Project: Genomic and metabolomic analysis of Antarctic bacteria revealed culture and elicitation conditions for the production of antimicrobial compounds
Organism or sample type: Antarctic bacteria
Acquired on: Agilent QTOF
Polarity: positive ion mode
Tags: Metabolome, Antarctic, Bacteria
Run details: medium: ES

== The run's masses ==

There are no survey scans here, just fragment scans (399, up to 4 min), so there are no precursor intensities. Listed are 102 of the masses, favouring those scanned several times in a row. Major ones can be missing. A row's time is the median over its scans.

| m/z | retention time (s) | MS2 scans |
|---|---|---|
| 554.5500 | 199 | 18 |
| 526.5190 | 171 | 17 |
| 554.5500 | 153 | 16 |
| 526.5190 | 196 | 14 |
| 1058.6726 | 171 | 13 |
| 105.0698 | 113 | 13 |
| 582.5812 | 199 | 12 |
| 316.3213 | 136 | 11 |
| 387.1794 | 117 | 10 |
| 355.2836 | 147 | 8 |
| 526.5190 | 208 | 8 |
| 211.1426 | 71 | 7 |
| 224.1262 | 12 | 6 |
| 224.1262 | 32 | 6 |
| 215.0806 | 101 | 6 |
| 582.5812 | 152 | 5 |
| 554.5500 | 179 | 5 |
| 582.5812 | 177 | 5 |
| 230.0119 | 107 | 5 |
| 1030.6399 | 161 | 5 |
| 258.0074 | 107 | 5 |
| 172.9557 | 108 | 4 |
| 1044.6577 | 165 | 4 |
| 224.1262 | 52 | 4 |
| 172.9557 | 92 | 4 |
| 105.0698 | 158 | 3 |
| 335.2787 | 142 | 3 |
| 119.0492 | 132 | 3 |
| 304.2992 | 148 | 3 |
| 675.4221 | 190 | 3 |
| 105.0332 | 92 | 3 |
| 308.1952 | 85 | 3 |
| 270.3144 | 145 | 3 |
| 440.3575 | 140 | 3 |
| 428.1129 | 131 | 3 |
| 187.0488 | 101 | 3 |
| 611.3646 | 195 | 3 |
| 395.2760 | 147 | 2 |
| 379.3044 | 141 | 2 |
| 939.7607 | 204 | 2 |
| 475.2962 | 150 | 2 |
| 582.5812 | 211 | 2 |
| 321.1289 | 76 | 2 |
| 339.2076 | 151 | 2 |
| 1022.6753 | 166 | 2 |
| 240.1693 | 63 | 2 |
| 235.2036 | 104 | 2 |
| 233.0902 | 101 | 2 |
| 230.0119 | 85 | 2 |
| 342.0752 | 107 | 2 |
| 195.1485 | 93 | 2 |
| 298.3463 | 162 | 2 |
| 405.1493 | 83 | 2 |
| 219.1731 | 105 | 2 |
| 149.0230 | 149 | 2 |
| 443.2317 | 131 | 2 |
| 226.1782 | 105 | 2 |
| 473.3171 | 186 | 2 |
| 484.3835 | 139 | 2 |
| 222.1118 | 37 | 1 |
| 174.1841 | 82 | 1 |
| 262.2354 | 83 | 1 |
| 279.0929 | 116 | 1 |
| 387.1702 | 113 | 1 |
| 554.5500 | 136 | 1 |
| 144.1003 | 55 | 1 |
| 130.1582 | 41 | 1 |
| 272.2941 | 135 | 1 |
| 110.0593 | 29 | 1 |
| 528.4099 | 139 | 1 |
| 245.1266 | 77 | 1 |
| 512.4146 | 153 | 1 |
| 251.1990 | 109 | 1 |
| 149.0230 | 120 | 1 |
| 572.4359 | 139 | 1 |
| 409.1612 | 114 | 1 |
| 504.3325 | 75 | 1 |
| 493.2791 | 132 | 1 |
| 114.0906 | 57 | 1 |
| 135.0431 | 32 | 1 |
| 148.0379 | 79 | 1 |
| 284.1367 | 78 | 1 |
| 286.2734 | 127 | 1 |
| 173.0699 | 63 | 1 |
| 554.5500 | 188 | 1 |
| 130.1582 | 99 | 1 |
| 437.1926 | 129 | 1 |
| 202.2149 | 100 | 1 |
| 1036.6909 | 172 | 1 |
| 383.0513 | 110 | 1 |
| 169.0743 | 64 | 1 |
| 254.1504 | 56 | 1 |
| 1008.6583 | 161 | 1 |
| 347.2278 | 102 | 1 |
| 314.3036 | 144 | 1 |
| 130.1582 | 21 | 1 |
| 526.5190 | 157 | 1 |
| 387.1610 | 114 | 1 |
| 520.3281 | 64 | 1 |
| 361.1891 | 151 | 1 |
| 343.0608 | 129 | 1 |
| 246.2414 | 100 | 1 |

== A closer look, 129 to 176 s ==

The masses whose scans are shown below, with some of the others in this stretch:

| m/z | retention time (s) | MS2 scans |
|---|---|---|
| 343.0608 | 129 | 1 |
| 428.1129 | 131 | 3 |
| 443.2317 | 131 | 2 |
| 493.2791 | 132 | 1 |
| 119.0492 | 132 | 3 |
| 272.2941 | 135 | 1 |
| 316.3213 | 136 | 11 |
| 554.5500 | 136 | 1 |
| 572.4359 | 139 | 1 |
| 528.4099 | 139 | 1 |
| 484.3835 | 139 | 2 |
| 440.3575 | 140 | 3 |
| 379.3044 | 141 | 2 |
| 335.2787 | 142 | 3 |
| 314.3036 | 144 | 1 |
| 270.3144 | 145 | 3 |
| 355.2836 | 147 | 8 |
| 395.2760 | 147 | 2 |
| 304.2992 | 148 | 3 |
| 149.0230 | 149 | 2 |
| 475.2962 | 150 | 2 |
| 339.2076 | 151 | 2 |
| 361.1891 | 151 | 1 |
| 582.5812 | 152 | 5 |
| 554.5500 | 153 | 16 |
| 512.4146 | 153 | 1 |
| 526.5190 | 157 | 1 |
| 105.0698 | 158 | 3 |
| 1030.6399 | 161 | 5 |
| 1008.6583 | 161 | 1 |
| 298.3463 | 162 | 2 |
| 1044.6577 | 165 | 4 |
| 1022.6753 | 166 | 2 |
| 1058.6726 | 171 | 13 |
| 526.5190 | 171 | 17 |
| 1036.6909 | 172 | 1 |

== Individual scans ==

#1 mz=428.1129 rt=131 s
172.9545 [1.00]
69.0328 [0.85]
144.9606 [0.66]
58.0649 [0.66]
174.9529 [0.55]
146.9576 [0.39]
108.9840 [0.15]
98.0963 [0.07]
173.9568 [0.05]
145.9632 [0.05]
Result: Small ions: 98.0963 C6H12N+, 58.0649 C3H8N+. No confident formula. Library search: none.

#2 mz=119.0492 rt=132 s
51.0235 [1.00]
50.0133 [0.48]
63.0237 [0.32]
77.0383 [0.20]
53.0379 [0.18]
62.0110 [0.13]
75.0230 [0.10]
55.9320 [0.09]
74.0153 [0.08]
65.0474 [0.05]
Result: Ion formula C8H7O+; adduct and structure open. Confidence 1.00.
Peak assignments:
51.0235 = C4H3+ (loss of C4H4O)
53.0379 = C4H5+ (loss of C4H2O)
63.0237 = C5H3+ (loss of C3H4O)
77.0383 = C6H5+ (loss of C2H2O)

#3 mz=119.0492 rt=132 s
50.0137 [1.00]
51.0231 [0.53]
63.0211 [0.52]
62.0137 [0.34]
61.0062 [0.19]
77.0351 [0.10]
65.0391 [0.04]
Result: Ion formula C8H7O+; adduct and structure open. Confidence 1.00.
Peak assignments:
51.0231 = C4H3+ (loss of C4H4O)
63.0211 = C5H3+ (loss of C3H4O)
65.0391 = C5H5+ (loss of C3H2O)

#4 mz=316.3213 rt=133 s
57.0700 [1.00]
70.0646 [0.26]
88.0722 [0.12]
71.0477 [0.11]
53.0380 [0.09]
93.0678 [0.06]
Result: Ion formula C19H42NO2+; adduct and structure open. Confidence 0.98.
Peak assignments:
53.0380 = C4H5+
57.0700 = C4H9+
71.0477 = C4H7O+

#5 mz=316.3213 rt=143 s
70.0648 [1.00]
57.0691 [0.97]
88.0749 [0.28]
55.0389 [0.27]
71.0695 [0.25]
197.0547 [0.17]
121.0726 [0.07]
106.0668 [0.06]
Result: Ion formula C19H42NO2+; adduct and structure open. Confidence 1.00.
Peak assignments:
57.0691 = C4H9+

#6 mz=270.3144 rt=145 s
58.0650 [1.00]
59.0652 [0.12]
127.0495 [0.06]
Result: Ion formula C18H40N+; adduct and structure open. Confidence 0.92.
Peak assignments:
58.0650 = C3H8N+

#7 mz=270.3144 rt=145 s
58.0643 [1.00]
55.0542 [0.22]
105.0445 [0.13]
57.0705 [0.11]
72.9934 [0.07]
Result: Ion formula C18H40N+; adduct and structure open. Confidence 0.99.
Possible structures (probability):
Dimethyldioctylammonium, CCCCCCCC[N+](C)(C)CCCCCCCC as [M]+, p=10%
N,N-dimethylhexadecan-1-amine, CCCCCCCCCCCCCCCCN(C)C as [M+H]+, p=8%
something else, p=82%
Peak assignments:
55.0542 = C4H7+
57.0705 = C4H9+
58.0643 = C3H8N+

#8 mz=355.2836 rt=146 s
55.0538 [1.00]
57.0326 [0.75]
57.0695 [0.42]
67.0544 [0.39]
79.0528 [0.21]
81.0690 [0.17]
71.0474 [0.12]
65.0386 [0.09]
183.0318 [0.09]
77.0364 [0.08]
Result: Ion formula C21H39O4+; adduct and structure open. Confidence 1.00.
Peak assignments:
55.0538 = C4H7+
57.0326 = C3H5O+
57.0695 = C4H9+
65.0386 = C5H5+
67.0544 = C5H7+
71.0474 = C4H7O+
79.0528 = C6H7+
81.0690 = C6H9+

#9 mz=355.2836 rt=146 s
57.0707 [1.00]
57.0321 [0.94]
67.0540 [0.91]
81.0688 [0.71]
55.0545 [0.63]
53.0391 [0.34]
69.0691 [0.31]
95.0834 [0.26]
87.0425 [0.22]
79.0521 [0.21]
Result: Ion formula C21H39O4+; adduct and structure open. Confidence 1.00.
Peak assignments:
53.0391 = C4H5+
55.0545 = C4H7+
57.0321 = C3H5O+
57.0707 = C4H9+
67.0540 = C5H7+
69.0691 = C5H9+
81.0688 = C6H9+
87.0425 = C4H7O2+

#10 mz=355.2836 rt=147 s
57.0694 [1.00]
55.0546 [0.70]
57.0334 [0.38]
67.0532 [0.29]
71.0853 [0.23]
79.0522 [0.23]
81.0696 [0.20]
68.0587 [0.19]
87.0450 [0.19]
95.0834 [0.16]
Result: Ion formula C21H39O4+; adduct and structure open. Confidence 1.00.
Peak assignments:
55.0546 = C4H7+
57.0334 = C3H5O+
57.0694 = C4H9+
67.0532 = C5H7+
71.0853 = C5H11+
81.0696 = C6H9+
87.0450 = C4H7O2+

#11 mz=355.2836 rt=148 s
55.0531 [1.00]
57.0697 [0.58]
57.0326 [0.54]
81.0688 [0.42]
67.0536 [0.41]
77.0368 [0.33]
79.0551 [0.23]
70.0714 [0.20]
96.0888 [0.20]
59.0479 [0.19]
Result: Ion formula C21H39O4+; adduct and structure open. Confidence 1.00.
Peak assignments:
55.0531 = C4H7+
57.0326 = C3H5O+
57.0697 = C4H9+
59.0479 = C3H7O+
67.0536 = C5H7+
77.0368 = C6H5+
79.0551 = C6H7+
81.0688 = C6H9+

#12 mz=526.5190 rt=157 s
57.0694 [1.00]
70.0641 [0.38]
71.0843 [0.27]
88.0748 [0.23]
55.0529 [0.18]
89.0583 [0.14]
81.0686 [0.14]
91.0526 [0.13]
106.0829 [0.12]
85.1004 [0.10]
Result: Ion formula C33H68NO3+; adduct and structure open. Confidence 0.96.
Peak assignments:
55.0529 = C4H7+
57.0694 = C4H9+
71.0843 = C5H11+
81.0686 = C6H9+
85.1004 = C6H13+
91.0526 = C7H7+

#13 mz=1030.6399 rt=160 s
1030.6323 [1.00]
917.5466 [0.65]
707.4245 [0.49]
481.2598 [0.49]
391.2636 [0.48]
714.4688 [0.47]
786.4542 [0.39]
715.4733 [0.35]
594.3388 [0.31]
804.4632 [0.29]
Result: Tentatively Digyalipopeptide A, CC(C)CCCCCCCCCC1CC(=O)NC(CCC(=O)O)C(=O)NC(C(C)C)C(=O)NC(CC(=O)O)C(=O)NC(CC(C)C)C(=O)NC(C(C)C)C(=O)NC(CC(C)C)C(=O)NC(C(C)C)C(=O)O1 or a related isomer (C51H89N7O13, [M+Na]+). Confidence 0.51.

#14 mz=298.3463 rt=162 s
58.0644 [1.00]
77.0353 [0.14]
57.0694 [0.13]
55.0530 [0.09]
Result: Ion formula C20H44N+; adduct and structure open. Confidence 0.98.
Peak assignments:
55.0530 = C4H7+
57.0694 = C4H9+
58.0644 = C3H8N+

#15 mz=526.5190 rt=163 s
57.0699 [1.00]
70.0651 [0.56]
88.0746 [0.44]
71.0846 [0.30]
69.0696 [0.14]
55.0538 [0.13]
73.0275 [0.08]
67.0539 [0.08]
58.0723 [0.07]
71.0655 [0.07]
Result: Ion formula C33H68NO3+; adduct and structure open. Confidence 0.96.
Peak assignments:
55.0538 = C4H7+
57.0699 = C4H9+
67.0539 = C5H7+
69.0696 = C5H9+
71.0846 = C5H11+
73.0275 = C3H5O2+

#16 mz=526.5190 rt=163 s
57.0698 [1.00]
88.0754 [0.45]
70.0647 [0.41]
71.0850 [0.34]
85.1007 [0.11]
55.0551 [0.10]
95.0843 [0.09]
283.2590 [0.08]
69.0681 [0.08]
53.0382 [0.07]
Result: Ion formula C33H68NO3+; adduct and structure open. Confidence 0.96.
Peak assignments:
53.0382 = C4H5+
55.0551 = C4H7+
57.0698 = C4H9+
69.0681 = C5H9+
71.0850 = C5H11+
85.1007 = C6H13+
95.0843 = C7H11+

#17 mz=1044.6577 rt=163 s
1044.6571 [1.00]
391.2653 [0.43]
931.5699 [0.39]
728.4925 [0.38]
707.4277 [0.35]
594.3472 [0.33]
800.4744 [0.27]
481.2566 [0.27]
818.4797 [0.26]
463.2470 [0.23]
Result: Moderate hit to Surfactin B, CC(C)CCCCCCCCC1CC(=O)NC(CCC(=O)O)C(=O)NC(CC(C)C)C(=O)NC(CC(C)C)C(=O)NC(C(C)C)C(=O)NC(CC(=O)O)C(=O)NC(CC(C)C)C(=O)NC(CC(C)C)C(=O)O1; C52H91N7O13 as [M+Na]+. The formula is firmer than the structure. The spectrum does not place double bonds or branches.

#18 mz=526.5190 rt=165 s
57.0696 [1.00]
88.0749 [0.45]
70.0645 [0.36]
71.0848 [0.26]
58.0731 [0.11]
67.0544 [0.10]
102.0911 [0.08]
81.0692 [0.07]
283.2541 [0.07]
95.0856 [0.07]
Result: Ion formula C33H68NO3+; adduct and structure open. Confidence 0.96.
Peak assignments:
57.0696 = C4H9+
67.0544 = C5H7+
71.0848 = C5H11+
81.0692 = C6H9+
95.0856 = C7H11+

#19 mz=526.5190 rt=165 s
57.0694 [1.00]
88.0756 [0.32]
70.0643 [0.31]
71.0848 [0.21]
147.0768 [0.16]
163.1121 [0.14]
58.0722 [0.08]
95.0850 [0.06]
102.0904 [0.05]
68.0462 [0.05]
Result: Ion formula C33H68NO3+; adduct and structure open. Confidence 0.96.
Peak assignments:
57.0694 = C4H9+
71.0848 = C5H11+
95.0850 = C7H11+
163.1121 = C11H15O+

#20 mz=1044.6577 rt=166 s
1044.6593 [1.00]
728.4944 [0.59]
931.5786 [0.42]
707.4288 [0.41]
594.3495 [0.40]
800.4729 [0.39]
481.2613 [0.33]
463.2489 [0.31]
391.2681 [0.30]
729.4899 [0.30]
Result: Tentative: Surfactin B (C52H91N7O13, [M+Na]+), C(C)(C)CCCCCCCCC1CC(=O)NC(CCC(=O)O)C(=O)NC(CC(C)C)C(=O)NC(CC(C)C)C(=O)NC(C(C)C)C(=O)NC(CC(=O)O)C(=O)NC(CC(C)C)C(=O)NC(CC(C)C)C(=O)O1, or a close isomer. Chain, branch and double-bond positions are not determined.

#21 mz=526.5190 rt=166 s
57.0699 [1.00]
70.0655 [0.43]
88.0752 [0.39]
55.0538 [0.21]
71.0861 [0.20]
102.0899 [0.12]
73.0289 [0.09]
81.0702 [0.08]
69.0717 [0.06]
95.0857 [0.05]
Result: Ion formula C33H68NO3+; adduct and structure open. Confidence 0.96.
Peak assignments:
55.0538 = C4H7+
57.0699 = C4H9+
71.0861 = C5H11+
73.0289 = C3H5O2+
81.0702 = C6H9+
95.0857 = C7H11+

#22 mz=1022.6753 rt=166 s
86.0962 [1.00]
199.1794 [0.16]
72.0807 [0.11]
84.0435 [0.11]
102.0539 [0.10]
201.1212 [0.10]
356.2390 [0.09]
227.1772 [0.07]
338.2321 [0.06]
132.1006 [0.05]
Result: Comes out with scan 17, and together they fit one molecule, C52H91N7O13, as [M+Na]+ there and [M+H]+ here. [M+H]+, C52H91N7O13, CC(C)CCCCCCCCC1CC(=O)NC(CCC(=O)O)C(=O)NC(CC(C)C)C(=O)NC(CC(C)C)C(=O)NC(C(C)C)C(=O)NC(CC(=O)O)C(=O)NC(CC(C)C)C(=O)NC(CC(C)C)C(=O)O1, Surfactin B [level 2] Branching and double-bond position are not determined by this spectrum.
Peak assignments:
72.0807 = C4H10N+
84.0435 = C4H6NO+
86.0962 = C5H12N+
102.0539 = C4H8NO2+
132.1006 = C6H14NO2+
199.1794 = C11H23N2O+
227.1772 = C17H23+

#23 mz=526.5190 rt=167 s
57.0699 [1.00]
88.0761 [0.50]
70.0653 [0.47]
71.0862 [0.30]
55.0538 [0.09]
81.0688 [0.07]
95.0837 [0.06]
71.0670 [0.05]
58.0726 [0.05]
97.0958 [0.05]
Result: Ion formula C33H68NO3+; adduct and structure open. Confidence 0.96.
Peak assignments:
55.0538 = C4H7+
57.0699 = C4H9+
71.0862 = C5H11+
81.0688 = C6H9+
95.0837 = C7H11+

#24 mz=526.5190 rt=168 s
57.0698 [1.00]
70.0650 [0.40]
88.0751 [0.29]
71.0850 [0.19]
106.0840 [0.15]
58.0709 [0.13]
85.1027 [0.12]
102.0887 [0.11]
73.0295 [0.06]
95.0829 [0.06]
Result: Ion formula C33H68NO3+; adduct and structure open. Confidence 0.96.
Peak assignments:
57.0698 = C4H9+
71.0850 = C5H11+
73.0295 = C3H5O2+

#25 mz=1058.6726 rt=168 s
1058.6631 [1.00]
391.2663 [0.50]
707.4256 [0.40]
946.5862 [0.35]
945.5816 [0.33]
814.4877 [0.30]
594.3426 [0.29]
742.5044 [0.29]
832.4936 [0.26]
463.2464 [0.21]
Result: Ion C53H93N7NaO13+, likely [M+Na]+ of C53H93N7O13; structure open. Confidence 0.95.

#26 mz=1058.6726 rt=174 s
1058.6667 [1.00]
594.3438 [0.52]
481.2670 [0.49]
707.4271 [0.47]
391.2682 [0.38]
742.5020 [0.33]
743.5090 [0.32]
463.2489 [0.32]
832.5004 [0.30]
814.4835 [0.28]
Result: Ion C53H93N7NaO13+, likely [M+Na]+ of C53H93N7O13; structure open. This scan alone may not settle the call. Confidence 0.86.
Possible structures for C53H93N7O13 [M+Na]+ (probability):
CC(C)CCCCCCCCCCC1OC(=O)C(CC(C)C)NC(=O)C(CC(C)C)NC(=O)C(CC(=O)O)NC(=O)C(C(C)C)NC(=O)C(CC(C)C)NC(=O)C(CC(C)C)NC(=O)C(CCC(=O)O)NC1=O, p=18%
CCCCCCCCCCCCC1CC(=O)NC(CCC(=O)O)C(=O)NC(CC(C)C)C(=O)NC(CC(C)C)C(=O)NC(C(C)C)C(=O)NC(CC(=O)O)C(=O)NC(CC(C)C)C(=O)NC(CC(C)C)C(=O)O1, p=5%
CCC(C)CCCCCCCCC1CC(=O)NC(CCC(=O)O)C(=O)NC(CC(C)C)C(=O)NC(CC(C)C)C(=O)NC(C(C)C)C(=O)NC(CC(=O)O)C(=O)NC(CC(C)C)C(=O)NC(C(C)CC)C(=O)O1, p=3%
Surfactin C, CC(C)CCCCCCCCCC1CC(O)=NC(CCC(=O)O)C(O)=NC(CC(C)C)C(O)=NC(CC(C)C)C(O)=NC(C(C)C)C(O)=NC(CC(=O)O)C(O)=NC(CC(C)C)C(O)=NC(CC(C)C)C(=O)O1, p=3%
something else, p=71%

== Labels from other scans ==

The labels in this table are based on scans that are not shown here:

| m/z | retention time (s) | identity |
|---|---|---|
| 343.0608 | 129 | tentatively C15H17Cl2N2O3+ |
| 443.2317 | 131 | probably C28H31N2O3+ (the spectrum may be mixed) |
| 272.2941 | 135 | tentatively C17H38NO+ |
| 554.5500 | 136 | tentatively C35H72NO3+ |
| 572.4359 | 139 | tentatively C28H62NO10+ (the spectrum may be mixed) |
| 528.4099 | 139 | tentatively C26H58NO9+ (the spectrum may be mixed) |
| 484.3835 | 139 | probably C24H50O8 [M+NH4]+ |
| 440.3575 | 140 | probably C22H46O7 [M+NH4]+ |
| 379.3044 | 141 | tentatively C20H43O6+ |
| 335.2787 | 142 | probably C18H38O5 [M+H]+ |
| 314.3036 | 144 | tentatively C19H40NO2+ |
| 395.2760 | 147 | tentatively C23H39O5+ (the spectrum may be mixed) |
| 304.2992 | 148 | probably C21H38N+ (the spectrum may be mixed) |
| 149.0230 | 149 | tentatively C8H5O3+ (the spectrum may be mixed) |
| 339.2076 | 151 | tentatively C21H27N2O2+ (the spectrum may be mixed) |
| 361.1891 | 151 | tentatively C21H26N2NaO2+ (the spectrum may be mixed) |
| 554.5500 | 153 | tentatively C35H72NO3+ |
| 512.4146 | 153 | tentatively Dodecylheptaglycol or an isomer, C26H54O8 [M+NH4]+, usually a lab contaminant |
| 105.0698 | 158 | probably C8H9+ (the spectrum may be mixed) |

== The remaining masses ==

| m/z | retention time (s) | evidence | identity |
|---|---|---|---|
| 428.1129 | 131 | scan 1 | unlabelled |
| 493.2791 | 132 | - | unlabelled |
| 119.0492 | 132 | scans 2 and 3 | C8H7O+ |
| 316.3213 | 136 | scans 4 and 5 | C19H42NO2+ |
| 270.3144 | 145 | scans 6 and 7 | C18H40N+ |
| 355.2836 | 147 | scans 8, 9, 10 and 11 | C21H39O4+ |
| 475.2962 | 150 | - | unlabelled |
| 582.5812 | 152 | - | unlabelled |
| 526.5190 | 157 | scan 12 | C33H68NO3+ |
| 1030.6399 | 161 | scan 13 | tentatively Digyalipopeptide A or an isomer, C51H89N7O13 [M+Na]+ |
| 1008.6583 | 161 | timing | probably [M+H]+ of the molecule that gives 1030.6399 (tentatively Digyalipopeptide A or an isomer) |
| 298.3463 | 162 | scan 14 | C20H44N+ |
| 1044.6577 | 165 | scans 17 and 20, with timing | probably [M+Na]+ of the molecule that gives 1022.6753 (putatively Surfactin B or an isomer) |
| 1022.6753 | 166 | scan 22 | putatively Surfactin B or an isomer, C52H91N7O13 [M+H]+ |
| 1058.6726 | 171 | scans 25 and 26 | probably C53H93N7O13 [M+Na]+ |
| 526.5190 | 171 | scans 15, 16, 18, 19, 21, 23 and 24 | C33H68NO3+ |
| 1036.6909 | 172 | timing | probably [M+H]+ of the molecule that gives 1058.6726 (C53H93N7O13) |

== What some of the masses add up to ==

- At 161 s, 2 masses probably come from one molecule, tentatively Digyalipopeptide A or an isomer (C51H89N7O13): 1030.6399 [M+Na]+ and 1008.6583 [M+H]+.
- At 166 s, 2 masses probably come from one molecule, putatively Surfactin B or an isomer (C52H91N7O13): 1022.6753 [M+H]+ and 1044.6577 [M+Na]+.
- At 171 s, 2 masses probably come from one molecule, C53H93N7O13: 1058.6726 [M+Na]+ and 1036.6909 [M+H]+.